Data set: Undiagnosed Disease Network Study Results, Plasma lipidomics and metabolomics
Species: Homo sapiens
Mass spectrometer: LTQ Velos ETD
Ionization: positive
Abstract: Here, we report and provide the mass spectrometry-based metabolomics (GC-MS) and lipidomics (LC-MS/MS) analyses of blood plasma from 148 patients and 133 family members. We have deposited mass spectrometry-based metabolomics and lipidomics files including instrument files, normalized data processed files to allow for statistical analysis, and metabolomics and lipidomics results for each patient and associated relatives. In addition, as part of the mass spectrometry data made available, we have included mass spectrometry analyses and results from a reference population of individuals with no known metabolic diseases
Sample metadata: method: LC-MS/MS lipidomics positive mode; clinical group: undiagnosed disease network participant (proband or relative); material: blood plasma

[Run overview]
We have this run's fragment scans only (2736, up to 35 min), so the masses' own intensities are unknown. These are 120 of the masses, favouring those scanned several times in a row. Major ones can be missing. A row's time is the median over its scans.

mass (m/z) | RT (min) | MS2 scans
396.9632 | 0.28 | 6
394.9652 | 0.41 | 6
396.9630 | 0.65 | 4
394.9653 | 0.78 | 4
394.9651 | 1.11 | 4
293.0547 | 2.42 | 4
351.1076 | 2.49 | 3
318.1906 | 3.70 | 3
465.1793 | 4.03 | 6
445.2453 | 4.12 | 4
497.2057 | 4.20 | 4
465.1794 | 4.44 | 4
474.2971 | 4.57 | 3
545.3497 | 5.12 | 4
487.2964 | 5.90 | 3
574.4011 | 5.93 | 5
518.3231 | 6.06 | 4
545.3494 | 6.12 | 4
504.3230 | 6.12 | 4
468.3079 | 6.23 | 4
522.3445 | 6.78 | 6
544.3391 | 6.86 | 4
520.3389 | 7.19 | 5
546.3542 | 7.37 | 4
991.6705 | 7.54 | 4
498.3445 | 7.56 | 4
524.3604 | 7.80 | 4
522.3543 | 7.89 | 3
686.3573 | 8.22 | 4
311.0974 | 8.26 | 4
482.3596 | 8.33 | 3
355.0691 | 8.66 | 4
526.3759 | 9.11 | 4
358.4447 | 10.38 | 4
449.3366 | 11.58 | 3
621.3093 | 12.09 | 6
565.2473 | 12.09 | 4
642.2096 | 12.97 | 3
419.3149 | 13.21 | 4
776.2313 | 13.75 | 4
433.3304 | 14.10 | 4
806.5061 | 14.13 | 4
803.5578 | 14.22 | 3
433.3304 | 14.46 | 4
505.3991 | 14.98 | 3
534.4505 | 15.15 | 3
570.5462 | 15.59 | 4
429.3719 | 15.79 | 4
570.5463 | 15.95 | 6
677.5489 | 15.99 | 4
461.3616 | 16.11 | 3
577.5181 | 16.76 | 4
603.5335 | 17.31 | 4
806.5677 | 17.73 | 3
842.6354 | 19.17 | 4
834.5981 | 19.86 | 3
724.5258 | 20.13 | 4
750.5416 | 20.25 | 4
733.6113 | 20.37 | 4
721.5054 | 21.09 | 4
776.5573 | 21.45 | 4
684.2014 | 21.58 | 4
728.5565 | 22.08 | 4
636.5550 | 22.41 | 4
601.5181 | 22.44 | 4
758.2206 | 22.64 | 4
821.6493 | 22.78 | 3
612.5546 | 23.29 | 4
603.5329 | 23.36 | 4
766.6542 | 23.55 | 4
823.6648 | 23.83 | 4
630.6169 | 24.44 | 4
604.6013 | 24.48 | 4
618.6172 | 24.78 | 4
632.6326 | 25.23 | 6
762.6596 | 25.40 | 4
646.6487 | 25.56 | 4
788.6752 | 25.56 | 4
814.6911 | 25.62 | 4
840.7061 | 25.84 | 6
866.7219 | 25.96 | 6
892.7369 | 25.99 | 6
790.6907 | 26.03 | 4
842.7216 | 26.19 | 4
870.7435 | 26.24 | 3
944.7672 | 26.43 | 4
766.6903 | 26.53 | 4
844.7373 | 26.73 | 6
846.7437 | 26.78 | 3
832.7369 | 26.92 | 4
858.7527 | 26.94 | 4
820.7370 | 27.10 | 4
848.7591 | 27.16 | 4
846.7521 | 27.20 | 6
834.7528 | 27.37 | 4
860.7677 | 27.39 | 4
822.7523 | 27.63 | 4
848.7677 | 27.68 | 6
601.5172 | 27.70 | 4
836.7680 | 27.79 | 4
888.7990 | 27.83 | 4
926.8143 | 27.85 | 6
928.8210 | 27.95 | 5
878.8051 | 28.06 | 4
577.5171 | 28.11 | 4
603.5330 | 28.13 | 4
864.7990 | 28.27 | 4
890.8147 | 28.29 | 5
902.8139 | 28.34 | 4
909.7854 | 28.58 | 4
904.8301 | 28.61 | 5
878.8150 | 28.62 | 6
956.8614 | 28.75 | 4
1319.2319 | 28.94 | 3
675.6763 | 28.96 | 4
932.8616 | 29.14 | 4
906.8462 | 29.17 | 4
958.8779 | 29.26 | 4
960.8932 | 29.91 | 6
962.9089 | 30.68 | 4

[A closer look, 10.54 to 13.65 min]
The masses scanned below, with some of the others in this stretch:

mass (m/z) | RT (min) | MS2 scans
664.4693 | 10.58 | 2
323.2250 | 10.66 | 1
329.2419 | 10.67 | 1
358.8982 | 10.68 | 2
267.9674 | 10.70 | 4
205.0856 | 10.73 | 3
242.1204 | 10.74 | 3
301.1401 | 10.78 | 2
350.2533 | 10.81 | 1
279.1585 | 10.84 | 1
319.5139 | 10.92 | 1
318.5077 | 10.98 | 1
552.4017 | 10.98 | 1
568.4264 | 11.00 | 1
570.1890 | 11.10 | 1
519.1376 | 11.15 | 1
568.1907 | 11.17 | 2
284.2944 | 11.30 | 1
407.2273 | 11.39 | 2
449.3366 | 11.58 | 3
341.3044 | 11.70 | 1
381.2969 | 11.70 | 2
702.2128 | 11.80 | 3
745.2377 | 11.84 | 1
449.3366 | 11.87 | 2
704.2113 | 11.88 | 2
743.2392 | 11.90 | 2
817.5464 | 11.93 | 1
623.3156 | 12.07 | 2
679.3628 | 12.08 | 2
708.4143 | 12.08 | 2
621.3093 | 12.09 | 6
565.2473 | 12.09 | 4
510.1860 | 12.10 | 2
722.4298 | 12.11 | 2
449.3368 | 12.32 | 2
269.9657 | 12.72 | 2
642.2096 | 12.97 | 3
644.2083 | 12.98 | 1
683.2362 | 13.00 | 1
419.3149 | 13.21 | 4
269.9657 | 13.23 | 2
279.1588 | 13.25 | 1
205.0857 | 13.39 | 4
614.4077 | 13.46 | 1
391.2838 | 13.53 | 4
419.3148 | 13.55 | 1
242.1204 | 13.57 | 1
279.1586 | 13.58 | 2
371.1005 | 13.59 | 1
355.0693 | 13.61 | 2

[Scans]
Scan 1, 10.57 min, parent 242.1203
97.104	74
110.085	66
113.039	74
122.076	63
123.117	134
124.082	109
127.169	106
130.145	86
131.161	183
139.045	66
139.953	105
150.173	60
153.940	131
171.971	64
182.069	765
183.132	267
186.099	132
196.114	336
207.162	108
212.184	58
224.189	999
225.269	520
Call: Tentative composition C12H20NO2S+. A better scan would help confirm this. Some main peaks are unassigned, so the spectrum may be mixed.

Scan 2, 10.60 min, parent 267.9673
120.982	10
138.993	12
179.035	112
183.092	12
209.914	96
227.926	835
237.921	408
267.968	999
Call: Likely inorganic or metal-containing ion.

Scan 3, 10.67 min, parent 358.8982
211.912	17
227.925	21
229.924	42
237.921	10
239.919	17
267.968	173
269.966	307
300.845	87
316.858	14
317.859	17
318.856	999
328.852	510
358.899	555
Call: Likely inorganic or metal-containing ion.

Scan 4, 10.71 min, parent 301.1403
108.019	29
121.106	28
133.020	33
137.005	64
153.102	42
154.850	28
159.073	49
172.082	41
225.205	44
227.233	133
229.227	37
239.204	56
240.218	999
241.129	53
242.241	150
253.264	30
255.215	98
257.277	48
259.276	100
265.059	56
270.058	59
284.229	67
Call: Tentative composition C16H22NaO4+. A better scan would help confirm this. Some main peaks are unassigned, so the spectrum may be mixed.

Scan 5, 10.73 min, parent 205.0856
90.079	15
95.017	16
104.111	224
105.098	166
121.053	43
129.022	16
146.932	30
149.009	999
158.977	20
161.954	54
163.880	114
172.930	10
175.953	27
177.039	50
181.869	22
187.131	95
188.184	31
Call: Tentative composition C12H13O3+. A better scan would help confirm this. Some main peaks are unassigned, so the spectrum may be mixed.

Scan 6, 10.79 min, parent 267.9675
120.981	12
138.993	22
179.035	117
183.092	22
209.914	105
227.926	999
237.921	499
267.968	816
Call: Likely inorganic or metal-containing ion.

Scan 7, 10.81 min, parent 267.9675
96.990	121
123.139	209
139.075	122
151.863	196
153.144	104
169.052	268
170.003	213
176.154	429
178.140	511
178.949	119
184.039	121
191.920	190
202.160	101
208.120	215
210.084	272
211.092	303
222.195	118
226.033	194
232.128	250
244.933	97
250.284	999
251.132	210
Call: Likely inorganic or metal-containing ion. A better scan would help confirm this.

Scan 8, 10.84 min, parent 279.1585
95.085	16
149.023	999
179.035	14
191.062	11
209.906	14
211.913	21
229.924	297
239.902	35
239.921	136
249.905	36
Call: C16H23O4+; most likely C16H22O4 as [M+H]+. No structure assigned. Likely class: Benzene and substituted derivatives. A better scan would help confirm this.
Chance of each structure for C16H22O4 [M+H]+: Dibutyl phthalate, CCCCOC(=O)c1ccccc1C(=O)OCCCC: 0.25; Diisobutyl phthalate, CC(C)COC(=O)c1ccccc1C(=O)OCC(C)C: 0.06; Octyl hydrogen phthalate, CCCCCCCCOC(=O)c1ccccc1C(=O)O: 0.06; not listed: 0.63
Assigned peaks: 149.023: C8H5O3+ (C8H18O lost)

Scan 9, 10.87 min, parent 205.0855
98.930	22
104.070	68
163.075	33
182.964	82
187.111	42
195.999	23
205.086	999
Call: Tentative composition C12H13O3+. A better scan would help confirm this.

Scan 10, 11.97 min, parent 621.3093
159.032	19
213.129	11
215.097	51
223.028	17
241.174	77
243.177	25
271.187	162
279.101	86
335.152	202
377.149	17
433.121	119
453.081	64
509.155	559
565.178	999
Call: Ion formula C33H51O7P2+; adduct and structure open. A better scan would help confirm this. Some main peaks are unassigned, so the spectrum may be mixed.

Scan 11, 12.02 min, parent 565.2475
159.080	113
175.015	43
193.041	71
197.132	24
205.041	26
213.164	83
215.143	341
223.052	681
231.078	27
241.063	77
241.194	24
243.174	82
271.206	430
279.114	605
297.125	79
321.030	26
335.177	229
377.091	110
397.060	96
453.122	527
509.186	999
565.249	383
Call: Tentative composition C29H43O7P2+.
Assigned peaks: 159.080: C11H11O+; 175.015: C6H8O4P+; 213.164: C16H21+; 215.143: C15H19O+; 223.052: C11H12O3P+; 241.063: C11H14O4P+; 243.174: C17H23O+; 271.206: C19H27O+; 279.114: C15H20O3P+; 297.125: C15H22O4P+; 335.177: C19H28O3P+; 377.091: C15H23O7P2+ (C14H20 lost); 397.060: C17H19O7P2+ (C12H24 lost); 453.122: C21H27O7P2+ (C8H16 lost); 509.186: C25H35O7P2+ (C4H8 lost); 565.249: precursor

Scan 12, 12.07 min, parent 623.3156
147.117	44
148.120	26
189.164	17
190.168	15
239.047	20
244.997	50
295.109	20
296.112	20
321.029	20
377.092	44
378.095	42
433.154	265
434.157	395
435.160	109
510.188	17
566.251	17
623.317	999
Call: Tentative composition C33H51O7P2+. The selected precursor is its M+2 isotope peak.

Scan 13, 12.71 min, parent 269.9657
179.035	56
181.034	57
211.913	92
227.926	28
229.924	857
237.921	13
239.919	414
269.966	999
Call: Likely inorganic or metal-containing ion.

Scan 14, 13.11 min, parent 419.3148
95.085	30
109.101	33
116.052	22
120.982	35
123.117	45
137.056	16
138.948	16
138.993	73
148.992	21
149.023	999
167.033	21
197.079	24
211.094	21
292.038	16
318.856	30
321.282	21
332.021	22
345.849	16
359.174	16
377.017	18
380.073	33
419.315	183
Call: C26H43O4+; most likely C26H42O4 as [M+H]+. No structure assigned.
Chance of each structure for C26H42O4 [M+H]+: Diisononyl phthalate, CC(C)CCCCCCOC(=O)c1ccccc1C(=O)OCCCCCCC(C)C: 0.10; Octyl decyl phthalate, CCCCCCCCCCOC(=O)c1ccccc1C(=O)OCCCCCCCC: 0.06; Dinonyl phthalate, CCCCCCCCCOC(=O)c1ccccc1C(=O)OCCCCCCCCC: 0.06; 1-O-dodecyl 2-O-(4-methylpentyl) benzene-1,2-dicarboxylate, CCCCCCCCCCCCOC(=O)c1ccccc1C(=O)OCCCC(C)C: 0.05; bis(2-ethylheptyl) benzene-1,2-dicarboxylate, CCCCCC(CC)COC(=O)c1ccccc1C(=O)OCC(CC)CCCCC: 0.04; not listed: 0.69
Assigned peaks: 123.117: C9H15+; 149.023: C8H5O3+; 419.315: precursor

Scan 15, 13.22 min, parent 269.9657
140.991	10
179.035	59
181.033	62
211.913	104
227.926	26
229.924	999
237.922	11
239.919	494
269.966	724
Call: Likely inorganic or metal-containing ion.

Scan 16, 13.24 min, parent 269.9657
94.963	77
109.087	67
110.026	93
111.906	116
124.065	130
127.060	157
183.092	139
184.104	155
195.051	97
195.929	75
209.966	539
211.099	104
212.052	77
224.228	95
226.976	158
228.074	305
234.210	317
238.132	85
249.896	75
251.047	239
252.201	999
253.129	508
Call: Likely inorganic or metal-containing ion. A better scan would help confirm this.

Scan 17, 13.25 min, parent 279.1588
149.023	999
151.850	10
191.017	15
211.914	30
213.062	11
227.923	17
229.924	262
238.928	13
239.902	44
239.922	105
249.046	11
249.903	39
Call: Tentatively Dibutyl phthalate, CCCCOC(=O)c1ccccc1C(=O)OCCCC or a related isomer (C16H22O4, [M+H]+).
Chance of each structure for C16H22O4 [M+H]+: Dibutyl phthalate, CCCCOC(=O)c1ccccc1C(=O)OCCCC: 0.35; not listed: 0.65
Assigned peaks: 149.023: C8H5O3+ (C8H18O lost)

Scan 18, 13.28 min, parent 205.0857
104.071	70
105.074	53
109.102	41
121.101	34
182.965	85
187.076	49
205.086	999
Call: Tentative composition C12H13O3+. A better scan would help confirm this.

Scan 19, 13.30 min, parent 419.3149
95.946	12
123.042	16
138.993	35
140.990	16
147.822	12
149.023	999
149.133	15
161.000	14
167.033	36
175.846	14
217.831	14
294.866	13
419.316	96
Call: C26H43O4+; most likely C26H42O4 as [M+H]+. No structure assigned. Likely class: Benzene and substituted derivatives.
Chance of each structure for C26H42O4 [M+H]+: Diisononyl phthalate, CC(C)CCCCCCOC(=O)c1ccccc1C(=O)OCCCCCCC(C)C: 0.13; CCCCC(C)COC(=O)c1ccccc1C(=O)OCCC(C)CC(C)CCCC: 0.08; Dinonyl phthalate, CCCCCCCCCOC(=O)c1ccccc1C(=O)OCCCCCCCCC: 0.05; Octyl decyl phthalate, CCCCCCCCCCOC(=O)c1ccccc1C(=O)OCCCCCCCC: 0.05; 1-O-heptyl 2-O-(9-methyldecyl) benzene-1,2-dicarboxylate, CCCCCCCOC(=O)c1ccccc1C(=O)OCCCCCCCCC(C)C: 0.04; not listed: 0.65
Assigned peaks: 149.023: C8H5O3+; 419.316: precursor

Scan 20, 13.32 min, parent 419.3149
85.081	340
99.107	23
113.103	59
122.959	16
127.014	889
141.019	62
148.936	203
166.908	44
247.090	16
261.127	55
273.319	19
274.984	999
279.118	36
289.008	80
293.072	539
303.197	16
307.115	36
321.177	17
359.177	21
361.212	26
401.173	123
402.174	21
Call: Ion formula C26H43O4+; adduct and structure open. A better scan would help confirm this. Some main peaks are unassigned, so the spectrum may be mixed.

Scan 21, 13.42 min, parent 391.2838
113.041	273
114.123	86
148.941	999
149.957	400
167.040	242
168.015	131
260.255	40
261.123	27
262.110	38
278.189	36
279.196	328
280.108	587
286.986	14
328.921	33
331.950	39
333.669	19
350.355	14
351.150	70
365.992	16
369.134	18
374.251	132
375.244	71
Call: Tentative composition C24H39O4+. A better scan would help confirm this. Some main peaks are unassigned, so the spectrum may be mixed.

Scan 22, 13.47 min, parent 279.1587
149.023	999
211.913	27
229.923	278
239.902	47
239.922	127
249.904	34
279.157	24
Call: C16H23O4+; most likely C16H22O4 as [M+H]+. No structure assigned. Likely class: Benzene and substituted derivatives.
Assigned peaks: 149.023: C8H5O3+ (C8H18O lost); 279.157: precursor

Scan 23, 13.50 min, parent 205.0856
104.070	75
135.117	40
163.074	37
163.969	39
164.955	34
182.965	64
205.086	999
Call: Ion formula C12H13O3+; adduct and structure open. A better scan would help confirm this.

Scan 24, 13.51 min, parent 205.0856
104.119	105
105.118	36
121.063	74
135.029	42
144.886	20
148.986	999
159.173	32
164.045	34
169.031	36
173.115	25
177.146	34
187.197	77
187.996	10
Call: Ion formula C12H13O3+; adduct and structure open. A better scan would help confirm this. Some main peaks are unassigned, so the spectrum may be mixed.

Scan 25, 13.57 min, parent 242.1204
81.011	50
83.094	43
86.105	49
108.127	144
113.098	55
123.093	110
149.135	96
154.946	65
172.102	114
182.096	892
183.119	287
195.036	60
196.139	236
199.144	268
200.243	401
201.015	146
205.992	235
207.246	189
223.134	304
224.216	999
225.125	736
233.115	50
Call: Tentative composition C12H20NO2S+. A better scan would help confirm this. Some main peaks are unassigned, so the spectrum may be mixed.

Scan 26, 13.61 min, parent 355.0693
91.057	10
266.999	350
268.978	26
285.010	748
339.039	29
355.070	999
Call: Likely siloxane background ion.

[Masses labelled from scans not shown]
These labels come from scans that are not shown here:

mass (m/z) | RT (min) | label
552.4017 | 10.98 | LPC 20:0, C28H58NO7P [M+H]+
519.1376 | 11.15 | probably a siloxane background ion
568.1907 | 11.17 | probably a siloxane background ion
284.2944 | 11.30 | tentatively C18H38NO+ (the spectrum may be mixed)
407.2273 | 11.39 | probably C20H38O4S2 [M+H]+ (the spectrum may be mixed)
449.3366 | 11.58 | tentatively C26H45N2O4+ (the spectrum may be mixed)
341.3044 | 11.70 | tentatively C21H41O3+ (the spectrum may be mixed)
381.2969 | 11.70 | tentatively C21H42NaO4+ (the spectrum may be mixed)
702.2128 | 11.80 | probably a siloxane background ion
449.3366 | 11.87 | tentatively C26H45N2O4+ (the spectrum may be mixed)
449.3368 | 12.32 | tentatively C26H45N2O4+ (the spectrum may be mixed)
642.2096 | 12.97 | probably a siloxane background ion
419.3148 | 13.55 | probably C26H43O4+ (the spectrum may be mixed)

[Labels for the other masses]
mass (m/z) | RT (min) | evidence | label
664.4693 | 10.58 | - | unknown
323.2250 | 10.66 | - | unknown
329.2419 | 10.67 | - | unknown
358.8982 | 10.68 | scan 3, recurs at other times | probably an inorganic or metal-containing ion (perhaps background, or a peak's tail)
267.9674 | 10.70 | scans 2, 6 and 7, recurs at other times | probably an inorganic or metal-containing ion (perhaps background, or a peak's tail)
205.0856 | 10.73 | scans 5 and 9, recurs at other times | tentatively C12H13O3+ (the spectrum may be mixed) (perhaps background, or a peak's tail)
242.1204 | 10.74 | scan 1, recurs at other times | tentatively C12H20NO2S+ (the spectrum may be mixed) (perhaps background, or a peak's tail)
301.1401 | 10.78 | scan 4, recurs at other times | tentatively C16H22NaO4+ (the spectrum may be mixed) (perhaps background, or a peak's tail)
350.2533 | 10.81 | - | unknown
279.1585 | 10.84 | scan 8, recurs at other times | probably C16H22O4 [M+H]+ (perhaps background, or a peak's tail)
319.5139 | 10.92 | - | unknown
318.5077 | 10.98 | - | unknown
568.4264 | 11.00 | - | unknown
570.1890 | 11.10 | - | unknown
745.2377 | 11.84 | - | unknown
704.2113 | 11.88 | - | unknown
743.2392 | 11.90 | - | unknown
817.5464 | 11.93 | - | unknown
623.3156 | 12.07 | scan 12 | perhaps an isotope peak of C33H51O7P2+
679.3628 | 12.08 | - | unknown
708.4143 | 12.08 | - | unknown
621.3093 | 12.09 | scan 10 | probably C33H51O7P2+ (the spectrum may be mixed)
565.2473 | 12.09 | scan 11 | tentatively C29H43O7P2+
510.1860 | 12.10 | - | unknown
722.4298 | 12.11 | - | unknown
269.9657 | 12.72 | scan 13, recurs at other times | probably an inorganic or metal-containing ion (perhaps background, or a peak's tail)
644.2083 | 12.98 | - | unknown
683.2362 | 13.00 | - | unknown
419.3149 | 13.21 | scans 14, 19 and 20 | probably C26H42O4 [M+H]+
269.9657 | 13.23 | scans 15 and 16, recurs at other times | probably an inorganic or metal-containing ion (perhaps background, or a peak's tail)
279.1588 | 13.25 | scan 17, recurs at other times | tentatively Dibutyl phthalate or an isomer, C16H22O4 [M+H]+, usually a lab contaminant (perhaps background, or a peak's tail)
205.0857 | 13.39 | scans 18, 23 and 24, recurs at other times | tentatively C12H13O3+ (perhaps background, or a peak's tail)
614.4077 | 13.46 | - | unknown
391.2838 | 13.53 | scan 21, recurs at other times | tentatively C24H39O4+ (the spectrum may be mixed) (perhaps background, or a peak's tail)
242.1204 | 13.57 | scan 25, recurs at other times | tentatively C12H20NO2S+ (the spectrum may be mixed) (perhaps background, or a peak's tail)
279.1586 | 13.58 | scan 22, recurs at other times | probably C16H22O4 [M+H]+ (perhaps background, or a peak's tail)
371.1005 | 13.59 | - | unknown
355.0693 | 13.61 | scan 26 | probably a siloxane background ion